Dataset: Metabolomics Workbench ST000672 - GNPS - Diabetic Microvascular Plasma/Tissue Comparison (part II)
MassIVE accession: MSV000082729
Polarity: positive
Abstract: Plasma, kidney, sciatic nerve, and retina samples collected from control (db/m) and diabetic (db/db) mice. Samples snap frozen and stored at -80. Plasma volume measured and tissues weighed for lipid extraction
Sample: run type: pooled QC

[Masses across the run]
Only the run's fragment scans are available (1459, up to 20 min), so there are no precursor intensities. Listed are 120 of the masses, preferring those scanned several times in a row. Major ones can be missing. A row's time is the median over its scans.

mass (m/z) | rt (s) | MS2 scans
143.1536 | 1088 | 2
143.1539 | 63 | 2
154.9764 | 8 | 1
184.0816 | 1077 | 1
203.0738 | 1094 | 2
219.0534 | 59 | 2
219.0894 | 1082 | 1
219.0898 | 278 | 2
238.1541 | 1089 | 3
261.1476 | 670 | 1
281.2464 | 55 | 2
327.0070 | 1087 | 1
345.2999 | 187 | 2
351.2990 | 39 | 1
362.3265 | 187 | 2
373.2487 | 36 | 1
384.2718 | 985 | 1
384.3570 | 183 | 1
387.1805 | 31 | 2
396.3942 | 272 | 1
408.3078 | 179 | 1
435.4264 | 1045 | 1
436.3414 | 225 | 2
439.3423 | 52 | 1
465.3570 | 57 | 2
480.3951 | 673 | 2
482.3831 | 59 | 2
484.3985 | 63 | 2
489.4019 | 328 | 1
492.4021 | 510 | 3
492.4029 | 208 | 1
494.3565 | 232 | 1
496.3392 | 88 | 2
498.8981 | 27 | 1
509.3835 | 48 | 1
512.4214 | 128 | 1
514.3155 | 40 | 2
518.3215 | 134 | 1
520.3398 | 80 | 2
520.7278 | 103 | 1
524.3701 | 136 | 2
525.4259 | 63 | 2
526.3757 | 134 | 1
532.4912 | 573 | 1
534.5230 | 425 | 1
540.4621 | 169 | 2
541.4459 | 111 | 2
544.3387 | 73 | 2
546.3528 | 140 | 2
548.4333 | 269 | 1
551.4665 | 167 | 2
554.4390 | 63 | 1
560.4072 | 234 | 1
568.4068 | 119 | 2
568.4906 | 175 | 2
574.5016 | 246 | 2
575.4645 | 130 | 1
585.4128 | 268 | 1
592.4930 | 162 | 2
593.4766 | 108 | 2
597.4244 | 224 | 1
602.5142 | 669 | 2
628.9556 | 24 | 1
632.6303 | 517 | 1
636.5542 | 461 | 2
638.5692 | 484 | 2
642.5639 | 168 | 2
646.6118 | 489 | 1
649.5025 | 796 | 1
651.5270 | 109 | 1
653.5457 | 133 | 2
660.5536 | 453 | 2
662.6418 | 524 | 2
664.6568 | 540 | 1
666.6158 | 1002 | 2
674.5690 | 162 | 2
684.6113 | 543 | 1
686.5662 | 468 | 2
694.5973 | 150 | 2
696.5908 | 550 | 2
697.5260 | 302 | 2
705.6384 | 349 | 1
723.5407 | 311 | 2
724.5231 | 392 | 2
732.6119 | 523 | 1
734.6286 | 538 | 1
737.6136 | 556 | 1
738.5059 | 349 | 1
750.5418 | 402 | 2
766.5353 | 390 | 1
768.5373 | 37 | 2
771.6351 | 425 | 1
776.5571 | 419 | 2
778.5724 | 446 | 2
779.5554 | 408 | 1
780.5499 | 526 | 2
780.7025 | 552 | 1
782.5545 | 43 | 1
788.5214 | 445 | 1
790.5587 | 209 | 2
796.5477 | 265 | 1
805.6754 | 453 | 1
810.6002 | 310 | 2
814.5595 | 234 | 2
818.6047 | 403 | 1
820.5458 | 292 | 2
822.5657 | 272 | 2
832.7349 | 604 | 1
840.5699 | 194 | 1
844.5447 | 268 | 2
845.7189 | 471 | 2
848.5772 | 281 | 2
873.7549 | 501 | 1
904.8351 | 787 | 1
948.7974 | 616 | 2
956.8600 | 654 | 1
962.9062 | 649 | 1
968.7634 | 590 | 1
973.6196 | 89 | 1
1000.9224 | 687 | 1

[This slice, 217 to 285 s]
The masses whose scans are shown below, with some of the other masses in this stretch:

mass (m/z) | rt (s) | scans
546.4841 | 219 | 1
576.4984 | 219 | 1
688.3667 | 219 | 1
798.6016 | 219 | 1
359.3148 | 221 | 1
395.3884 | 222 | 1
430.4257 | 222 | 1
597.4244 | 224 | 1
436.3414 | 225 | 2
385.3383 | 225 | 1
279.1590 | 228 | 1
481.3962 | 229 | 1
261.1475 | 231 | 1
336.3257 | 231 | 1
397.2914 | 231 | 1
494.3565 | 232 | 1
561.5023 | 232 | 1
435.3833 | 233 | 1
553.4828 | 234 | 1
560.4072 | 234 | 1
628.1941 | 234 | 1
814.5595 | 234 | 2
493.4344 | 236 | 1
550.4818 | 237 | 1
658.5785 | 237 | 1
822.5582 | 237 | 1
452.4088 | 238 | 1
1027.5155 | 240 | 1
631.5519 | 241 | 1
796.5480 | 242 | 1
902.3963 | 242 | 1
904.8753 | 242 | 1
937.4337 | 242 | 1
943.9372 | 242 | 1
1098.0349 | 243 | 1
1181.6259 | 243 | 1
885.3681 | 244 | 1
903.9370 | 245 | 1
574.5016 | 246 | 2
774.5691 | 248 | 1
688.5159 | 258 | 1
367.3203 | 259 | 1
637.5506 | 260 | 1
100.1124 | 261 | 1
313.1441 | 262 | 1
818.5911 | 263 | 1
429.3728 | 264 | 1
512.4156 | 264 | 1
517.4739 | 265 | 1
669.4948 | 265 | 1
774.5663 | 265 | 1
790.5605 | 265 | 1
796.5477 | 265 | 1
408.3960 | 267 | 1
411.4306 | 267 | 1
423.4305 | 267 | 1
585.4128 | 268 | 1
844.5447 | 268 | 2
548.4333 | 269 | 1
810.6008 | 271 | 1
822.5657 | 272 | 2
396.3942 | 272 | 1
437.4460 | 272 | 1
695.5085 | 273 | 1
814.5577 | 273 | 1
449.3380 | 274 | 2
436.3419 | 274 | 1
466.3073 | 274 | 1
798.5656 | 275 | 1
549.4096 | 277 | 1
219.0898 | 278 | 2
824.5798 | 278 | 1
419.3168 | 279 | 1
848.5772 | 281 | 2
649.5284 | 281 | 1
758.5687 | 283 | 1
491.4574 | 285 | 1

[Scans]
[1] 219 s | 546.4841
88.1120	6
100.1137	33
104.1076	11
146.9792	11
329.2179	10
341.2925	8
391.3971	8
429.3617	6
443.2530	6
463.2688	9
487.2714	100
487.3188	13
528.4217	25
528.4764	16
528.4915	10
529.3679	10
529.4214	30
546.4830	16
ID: Mass differences fit H2O to 528.4764. Small ions: 104.1076 C5H14NO+, 88.1120 C5H14N+.

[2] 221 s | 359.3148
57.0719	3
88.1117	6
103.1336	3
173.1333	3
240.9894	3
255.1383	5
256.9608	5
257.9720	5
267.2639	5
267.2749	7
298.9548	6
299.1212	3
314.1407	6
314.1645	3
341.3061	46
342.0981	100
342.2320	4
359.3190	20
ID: Composition C21H43O4+; not identified further.

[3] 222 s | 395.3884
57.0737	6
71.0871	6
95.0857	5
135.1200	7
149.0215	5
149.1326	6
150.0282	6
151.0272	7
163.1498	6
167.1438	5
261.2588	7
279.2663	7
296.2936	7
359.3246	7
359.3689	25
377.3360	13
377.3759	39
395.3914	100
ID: Best ion formula, uncertain: C26H51O2+. A better scan would help confirm this.

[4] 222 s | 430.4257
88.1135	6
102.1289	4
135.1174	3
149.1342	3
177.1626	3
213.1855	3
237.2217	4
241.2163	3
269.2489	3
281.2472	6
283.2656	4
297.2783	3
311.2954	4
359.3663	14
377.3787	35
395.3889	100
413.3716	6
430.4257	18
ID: Mass differences fit H2O + NH3 to 395.3889. Ranked ion formulas (unconfirmed): C26H56NO3+ 0.51. Top candidate: [M+H]+ of C26H55NO3. Assuming C26H56NO3+: fragments: 395.3889 C26H51O2+, 377.3787 C26H49O+, 359.3663 C26H47+.

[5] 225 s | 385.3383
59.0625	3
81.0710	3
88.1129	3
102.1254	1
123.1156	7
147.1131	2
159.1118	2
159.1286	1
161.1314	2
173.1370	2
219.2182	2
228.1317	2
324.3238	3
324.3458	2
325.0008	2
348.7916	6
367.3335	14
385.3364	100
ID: Small ions: 147.1131 C6H15N2O2+, 88.1129 C5H14N+, 81.0710 C6H9+.

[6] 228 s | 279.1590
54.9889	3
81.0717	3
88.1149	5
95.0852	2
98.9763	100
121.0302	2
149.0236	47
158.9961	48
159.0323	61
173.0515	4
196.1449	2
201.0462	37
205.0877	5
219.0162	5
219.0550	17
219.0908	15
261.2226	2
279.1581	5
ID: Best ion formula, uncertain: C16H23O4+. Possibly formed in the source. Some main peaks are unassigned, so the spectrum may be mixed.

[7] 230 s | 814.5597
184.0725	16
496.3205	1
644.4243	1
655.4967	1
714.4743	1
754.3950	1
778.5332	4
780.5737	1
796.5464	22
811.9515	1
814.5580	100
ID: Best ion formula, uncertain: C44H81NO10P+. Confidence 0.83. Likely class: Glycerophospholipids.
Annotated peaks:
814.5580 C44H81NO10P+ precursor
796.5464 C44H79NO9P+ (loss of H2O)
184.0725 C5H15NO4P+

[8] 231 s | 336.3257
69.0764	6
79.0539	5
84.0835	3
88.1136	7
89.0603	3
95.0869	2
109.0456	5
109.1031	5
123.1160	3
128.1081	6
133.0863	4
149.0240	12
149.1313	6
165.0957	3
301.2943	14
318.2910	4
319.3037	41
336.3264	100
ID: Composition C22H42NO+; not identified further. A better scan would help confirm this.

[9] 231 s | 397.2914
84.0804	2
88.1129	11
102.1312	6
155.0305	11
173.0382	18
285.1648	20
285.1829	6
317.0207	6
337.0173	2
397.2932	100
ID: Small ions: 88.1129 C5H14N+, 84.0804 C5H10N+.

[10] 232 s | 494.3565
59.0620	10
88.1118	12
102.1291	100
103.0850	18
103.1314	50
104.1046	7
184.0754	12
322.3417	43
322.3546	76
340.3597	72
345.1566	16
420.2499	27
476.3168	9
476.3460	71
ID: Mass differences fit H2O to 476.3460. Small ions: 88.1118 C5H14N+.

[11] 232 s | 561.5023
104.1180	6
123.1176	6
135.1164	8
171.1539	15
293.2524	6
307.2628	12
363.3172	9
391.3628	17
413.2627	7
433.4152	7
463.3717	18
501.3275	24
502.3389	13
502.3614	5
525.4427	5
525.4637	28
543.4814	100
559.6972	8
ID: Small ions: 135.1164 C10H15+, 123.1176 C9H15+, 104.1180 C4H14N3+.

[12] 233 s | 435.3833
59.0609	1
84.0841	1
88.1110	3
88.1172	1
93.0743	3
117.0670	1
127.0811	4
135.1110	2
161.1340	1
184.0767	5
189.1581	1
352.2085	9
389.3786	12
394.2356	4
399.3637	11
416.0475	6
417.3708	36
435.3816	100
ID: Mass differences fit 2 H2O to 399.3637, CH2O2 to 389.3786.

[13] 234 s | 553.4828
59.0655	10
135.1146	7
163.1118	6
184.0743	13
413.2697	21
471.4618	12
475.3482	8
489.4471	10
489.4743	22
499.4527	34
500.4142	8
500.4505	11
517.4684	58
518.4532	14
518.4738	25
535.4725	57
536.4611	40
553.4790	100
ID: Mass differences fit NH3 to 536.4611, H2O to 535.4725, 3 H2O to 499.4527.

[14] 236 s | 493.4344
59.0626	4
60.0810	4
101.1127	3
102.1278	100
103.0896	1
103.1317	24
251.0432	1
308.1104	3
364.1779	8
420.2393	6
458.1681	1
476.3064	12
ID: Small ions: 102.1278 C6H16N+. Ranked ion formulas (unconfirmed): C30H57N2O3+ 0.09.

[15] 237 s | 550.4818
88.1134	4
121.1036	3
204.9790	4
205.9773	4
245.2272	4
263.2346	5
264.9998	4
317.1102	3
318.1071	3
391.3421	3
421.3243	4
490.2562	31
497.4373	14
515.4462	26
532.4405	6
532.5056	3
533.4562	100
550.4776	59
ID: Mass differences fit NH3 to 533.4562, H2O + NH3 to 515.4462.

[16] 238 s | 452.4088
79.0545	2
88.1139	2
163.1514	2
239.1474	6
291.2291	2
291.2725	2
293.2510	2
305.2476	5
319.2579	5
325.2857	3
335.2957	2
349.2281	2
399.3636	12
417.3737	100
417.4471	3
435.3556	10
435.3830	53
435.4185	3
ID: Mass differences fit NH3 to 435.3830, H2O + NH3 to 417.3737. Ranked ion formulas (unconfirmed): C28H54NO3+ 0.87. Assuming C28H54NO3+: fragment formulas: 435.3830 C28H51O3+, 417.3737 C28H49O2+, 399.3636 C28H47O+.

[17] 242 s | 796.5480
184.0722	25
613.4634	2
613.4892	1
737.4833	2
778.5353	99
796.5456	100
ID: Best ion formula, uncertain: C44H79NO9P+. Confidence 0.58.
Annotated peaks:
796.5456 C44H79NO9P+ precursor
778.5353 C44H77NO8P+ (loss of H2O)

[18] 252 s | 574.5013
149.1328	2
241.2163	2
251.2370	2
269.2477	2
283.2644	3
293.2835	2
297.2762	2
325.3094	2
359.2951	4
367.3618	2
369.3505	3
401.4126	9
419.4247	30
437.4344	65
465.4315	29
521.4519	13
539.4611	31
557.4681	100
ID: C33H68NO6+; most likely C33H64O6 as [M+NH4]+. No structure assigned.

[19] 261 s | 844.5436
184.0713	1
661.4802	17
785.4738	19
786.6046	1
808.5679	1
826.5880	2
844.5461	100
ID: Probably PC 38:6;O, C46H80NO9P, as [M+Na]+. Confidence 0.79.
Annotated peaks:
844.5461 C46H80NNaO9P+ precursor
785.4738 C43H71NaO9P+ (loss of C3H9N)

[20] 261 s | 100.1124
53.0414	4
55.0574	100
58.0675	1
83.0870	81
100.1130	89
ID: Composition C6H14N+; not identified further.

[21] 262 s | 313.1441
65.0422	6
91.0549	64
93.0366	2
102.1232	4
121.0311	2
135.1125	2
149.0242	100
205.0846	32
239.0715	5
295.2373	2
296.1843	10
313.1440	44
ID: [M+H]+ of C19H20O4; probably Benzyl butyl phthalate, CCCCOC(=O)c1ccccc1C(=O)OCc1ccccc1 or a near isomer. Confidence 0.81. Likely class: Benzene and substituted derivatives.
Annotated peaks:
313.1440 C19H21O4+ precursor
239.0715 C15H11O3+ (loss of C4H10O)
149.0242 C8H5O3+
91.0549 C7H7+
Possible structures for C19H20O4 [M+H]+ (probability):
Benzyl butyl phthalate, CCCCOC(=O)c1ccccc1C(=O)OCc1ccccc1 (0.45)
not listed (0.55)

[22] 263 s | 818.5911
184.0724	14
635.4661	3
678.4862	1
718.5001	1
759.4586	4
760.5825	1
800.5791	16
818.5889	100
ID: C44H85NO10P+; most likely C44H84NO10P as [M+H]+. No structure assigned. Confidence 0.73. Likely class: Glycerophospholipids. A better scan would help confirm this.
Annotated peaks:
818.5889 C44H85NO10P+ precursor
800.5791 C44H83NO9P+ (loss of H2O)
760.5825 C42H83NO8P+ (loss of C2H2O2)
718.5001 C38H73NO9P+
635.4661 C34H68O8P+

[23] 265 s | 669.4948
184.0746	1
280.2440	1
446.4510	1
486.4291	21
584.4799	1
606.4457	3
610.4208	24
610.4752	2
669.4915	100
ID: C35H71N2NaO6P+; most likely C35H71N2O6P as [M+Na]+. No structure assigned. Confidence 0.82. Likely class: Sphingolipids.
Annotated peaks:
669.4915 C35H71N2NaO6P+ precursor
610.4208 C32H62NNaO6P+ (loss of C3H9N)

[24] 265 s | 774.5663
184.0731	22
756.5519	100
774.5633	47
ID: Probably PC 34:2;O, C42H80NO9P, as [M+H]+. Confidence 0.75.
Annotated peaks:
774.5633 C42H81NO9P+ precursor
756.5519 C42H79NO8P+ (loss of H2O)
184.0731 C5H15NO4P+

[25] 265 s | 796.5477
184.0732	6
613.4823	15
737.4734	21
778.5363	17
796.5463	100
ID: Elutes with scan 24, and together they fit one molecule, C42H80NO9P, as [M+H]+ there and [M+Na]+ here. Tentatively the lipid PC 34:2;O (C42H80NO9P, [M+Na]+). This ion alone may not settle the call. Confidence 0.67.
Annotated peaks:
796.5463 C42H80NNaO9P+ precursor
778.5363 C42H78NNaO8P+ (loss of H2O)
737.4734 C39H71NaO9P+ (loss of C3H9N)

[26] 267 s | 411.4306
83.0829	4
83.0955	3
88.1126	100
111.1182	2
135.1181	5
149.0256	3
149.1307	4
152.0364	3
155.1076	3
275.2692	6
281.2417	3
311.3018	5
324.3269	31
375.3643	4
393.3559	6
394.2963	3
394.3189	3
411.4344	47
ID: C26H55N2O+; most likely C26H55N2O as [M]+. No structure assigned. Confidence 0.72. Likely class: Fatty Acyls.
Annotated peaks:
411.4344 C26H55N2O+ precursor
324.3269 C21H42NO+ (loss of C5H13N)
88.1126 C5H14N+
Possible structures for C26H55N2O [M]+ (probability):
dimethyl-[3-(octadecanoylamino)propyl]-propylazanium, CCCCCCCCCCCCCCCCCC(=O)NCCC[N+](C)(C)CCC (0.36)
diethyl-methyl-[3-(octadecanoylamino)propyl]azanium, CCCCCCCCCCCCCCCCCC(=O)NCCC[N+](C)(CC)CC (0.16)
CCCCCCCCCCCCCCCCCC(=O)NC(CC)[N+](C)(C)CCC (in silico) (0.04)
not listed (0.44)

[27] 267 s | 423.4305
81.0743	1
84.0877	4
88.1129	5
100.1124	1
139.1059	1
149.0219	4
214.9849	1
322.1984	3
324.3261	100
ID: Best ion formula, uncertain: C27H55N2O+. Confidence 0.79.
Annotated peaks:
324.3261 C21H42NO+ (loss of C6H13N)
88.1129 C5H14N+
Possible structures for C27H54N2O [M+H]+ (probability):
1-(2,2,4,4,6-pentamethyl-1,3-diazinan-1-yl)octadecan-1-one, CCCCCCCCCCCCCCCCCC(=O)N1C(C)CC(C)(C)NC1(C)C (0.39)
not listed (0.61)

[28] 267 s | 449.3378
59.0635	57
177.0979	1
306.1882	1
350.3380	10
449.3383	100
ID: Best ion formula, uncertain: C29H46NaO2+. This ion alone may not settle the call.

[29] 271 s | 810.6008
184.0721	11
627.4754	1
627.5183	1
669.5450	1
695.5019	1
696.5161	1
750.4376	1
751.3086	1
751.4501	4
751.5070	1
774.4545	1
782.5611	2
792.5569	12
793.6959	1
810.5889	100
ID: Lipid: PC 38:4 (C46H84NO8P, [M+H]+). Only the total of carbons and double bonds is known.
Annotated peaks:
696.5161 C43H71NO4P+
695.5019 C40H72O7P+
627.4754 C36H68O6P+

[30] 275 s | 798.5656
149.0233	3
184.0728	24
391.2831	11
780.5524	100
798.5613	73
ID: C44H81NO9P+; most likely C44H80NO9P as [M+H]+. No structure assigned. Confidence 0.91. Likely class: Glycerophospholipids.
Annotated peaks:
798.5613 C44H81NO9P+ precursor
780.5524 C44H79NO8P+ (loss of H2O)
391.2831 C24H39O4+
184.0728 C5H15NO4P+

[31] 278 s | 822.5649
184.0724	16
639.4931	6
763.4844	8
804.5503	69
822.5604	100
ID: This mass peaks at the same time as that of scan 19, and the two masses fit one molecule, C46H80NO9P, as [M+Na]+ there and [M+H]+ here. Probably PC 38:6;O, C46H80NO9P, as [M+H]+. Confidence 0.83.
Annotated peaks:
822.5604 C46H81NO9P+ precursor
804.5503 C46H79NO8P+ (loss of H2O)

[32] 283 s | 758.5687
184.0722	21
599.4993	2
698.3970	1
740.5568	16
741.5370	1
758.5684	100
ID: Lipid: PC 34:2 (C42H80NO8P, [M+H]+).
Annotated peaks:
758.5684 C42H81NO8P+ precursor
740.5568 C42H79NO7P+ (loss of H2O)

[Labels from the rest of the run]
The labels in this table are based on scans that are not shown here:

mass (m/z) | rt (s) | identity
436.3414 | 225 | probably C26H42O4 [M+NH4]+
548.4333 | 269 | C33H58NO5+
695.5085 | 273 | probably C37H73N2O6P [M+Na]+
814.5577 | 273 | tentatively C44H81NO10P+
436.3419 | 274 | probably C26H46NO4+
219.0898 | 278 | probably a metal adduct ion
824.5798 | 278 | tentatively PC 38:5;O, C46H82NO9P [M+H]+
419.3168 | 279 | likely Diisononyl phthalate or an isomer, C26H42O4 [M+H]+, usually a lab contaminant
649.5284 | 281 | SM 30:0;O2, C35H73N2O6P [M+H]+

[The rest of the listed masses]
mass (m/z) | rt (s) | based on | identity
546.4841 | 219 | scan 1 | unlabelled
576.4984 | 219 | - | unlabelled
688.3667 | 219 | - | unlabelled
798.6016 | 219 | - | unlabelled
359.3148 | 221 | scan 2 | probably C21H43O4+
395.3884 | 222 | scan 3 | tentatively C26H51O2+
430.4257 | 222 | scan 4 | unlabelled
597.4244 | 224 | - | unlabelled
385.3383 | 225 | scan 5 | unlabelled
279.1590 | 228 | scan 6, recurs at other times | tentatively C16H23O4+ (the spectrum may be mixed) (perhaps background, or a peak's tail)
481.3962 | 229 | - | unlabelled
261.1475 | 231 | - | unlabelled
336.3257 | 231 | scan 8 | probably C22H42NO+
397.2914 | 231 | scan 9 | unlabelled
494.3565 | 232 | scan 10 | unlabelled
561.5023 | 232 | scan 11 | unlabelled
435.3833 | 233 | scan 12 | unlabelled
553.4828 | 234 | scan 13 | unlabelled
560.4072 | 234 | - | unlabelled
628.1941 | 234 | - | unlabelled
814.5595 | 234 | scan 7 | tentatively C44H81NO10P+
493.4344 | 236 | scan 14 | unlabelled
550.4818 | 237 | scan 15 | unlabelled
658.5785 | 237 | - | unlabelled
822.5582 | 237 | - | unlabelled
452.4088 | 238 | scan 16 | unlabelled
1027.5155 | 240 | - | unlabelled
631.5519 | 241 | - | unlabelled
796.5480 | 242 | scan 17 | tentatively C44H79NO9P+
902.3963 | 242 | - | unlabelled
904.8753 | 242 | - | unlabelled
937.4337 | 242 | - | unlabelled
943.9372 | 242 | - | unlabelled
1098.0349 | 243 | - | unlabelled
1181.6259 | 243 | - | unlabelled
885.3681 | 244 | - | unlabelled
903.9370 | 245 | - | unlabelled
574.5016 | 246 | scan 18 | probably C33H64O6 [M+NH4]+
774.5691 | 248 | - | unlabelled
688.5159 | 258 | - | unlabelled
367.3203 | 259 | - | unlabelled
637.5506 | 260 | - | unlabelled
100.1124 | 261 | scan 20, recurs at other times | probably C6H14N+ (perhaps background, or a peak's tail)
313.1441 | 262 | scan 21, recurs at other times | likely Benzyl butyl phthalate or an isomer, C19H20O4 [M+H]+, usually a lab contaminant (perhaps background, or a peak's tail)
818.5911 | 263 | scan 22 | probably C44H84NO10P [M+H]+
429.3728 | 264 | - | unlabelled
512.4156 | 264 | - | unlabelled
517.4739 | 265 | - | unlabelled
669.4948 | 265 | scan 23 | probably C35H71N2O6P [M+Na]+
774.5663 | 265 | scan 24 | likely PC 34:2;O, C42H80NO9P [M+H]+
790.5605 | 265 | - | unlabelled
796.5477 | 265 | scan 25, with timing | probably [M+Na]+ of the molecule that gives 774.5663 (likely PC 34:2;O)
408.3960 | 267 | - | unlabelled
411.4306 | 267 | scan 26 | probably C26H55N2O [M]+
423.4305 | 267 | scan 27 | tentatively C27H55N2O+
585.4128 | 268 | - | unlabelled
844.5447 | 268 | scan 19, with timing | probably [M+Na]+ of the molecule that gives 822.5657 (likely PC 38:6;O)
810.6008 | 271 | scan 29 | PC 38:4, C46H84NO8P [M+H]+
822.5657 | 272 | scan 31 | likely PC 38:6;O, C46H80NO9P [M+H]+
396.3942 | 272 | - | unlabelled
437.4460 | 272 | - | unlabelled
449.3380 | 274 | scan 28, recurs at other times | tentatively C29H46NaO2+ (perhaps background, or a peak's tail)
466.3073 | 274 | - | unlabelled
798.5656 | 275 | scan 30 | probably C44H80NO9P [M+H]+
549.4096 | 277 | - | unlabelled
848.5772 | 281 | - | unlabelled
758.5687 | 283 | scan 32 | PC 34:2, C42H80NO8P [M+H]+
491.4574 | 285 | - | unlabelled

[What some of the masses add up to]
- At 265 s, 2 masses probably come from one molecule, likely PC 34:2;O (C42H80NO9P): 774.5663 [M+H]+ and 796.5477 [M+Na]+.
- At 272 s, 2 masses probably come from one molecule, likely PC 38:6;O (C46H80NO9P): 822.5657 [M+H]+ and 844.5447 [M+Na]+.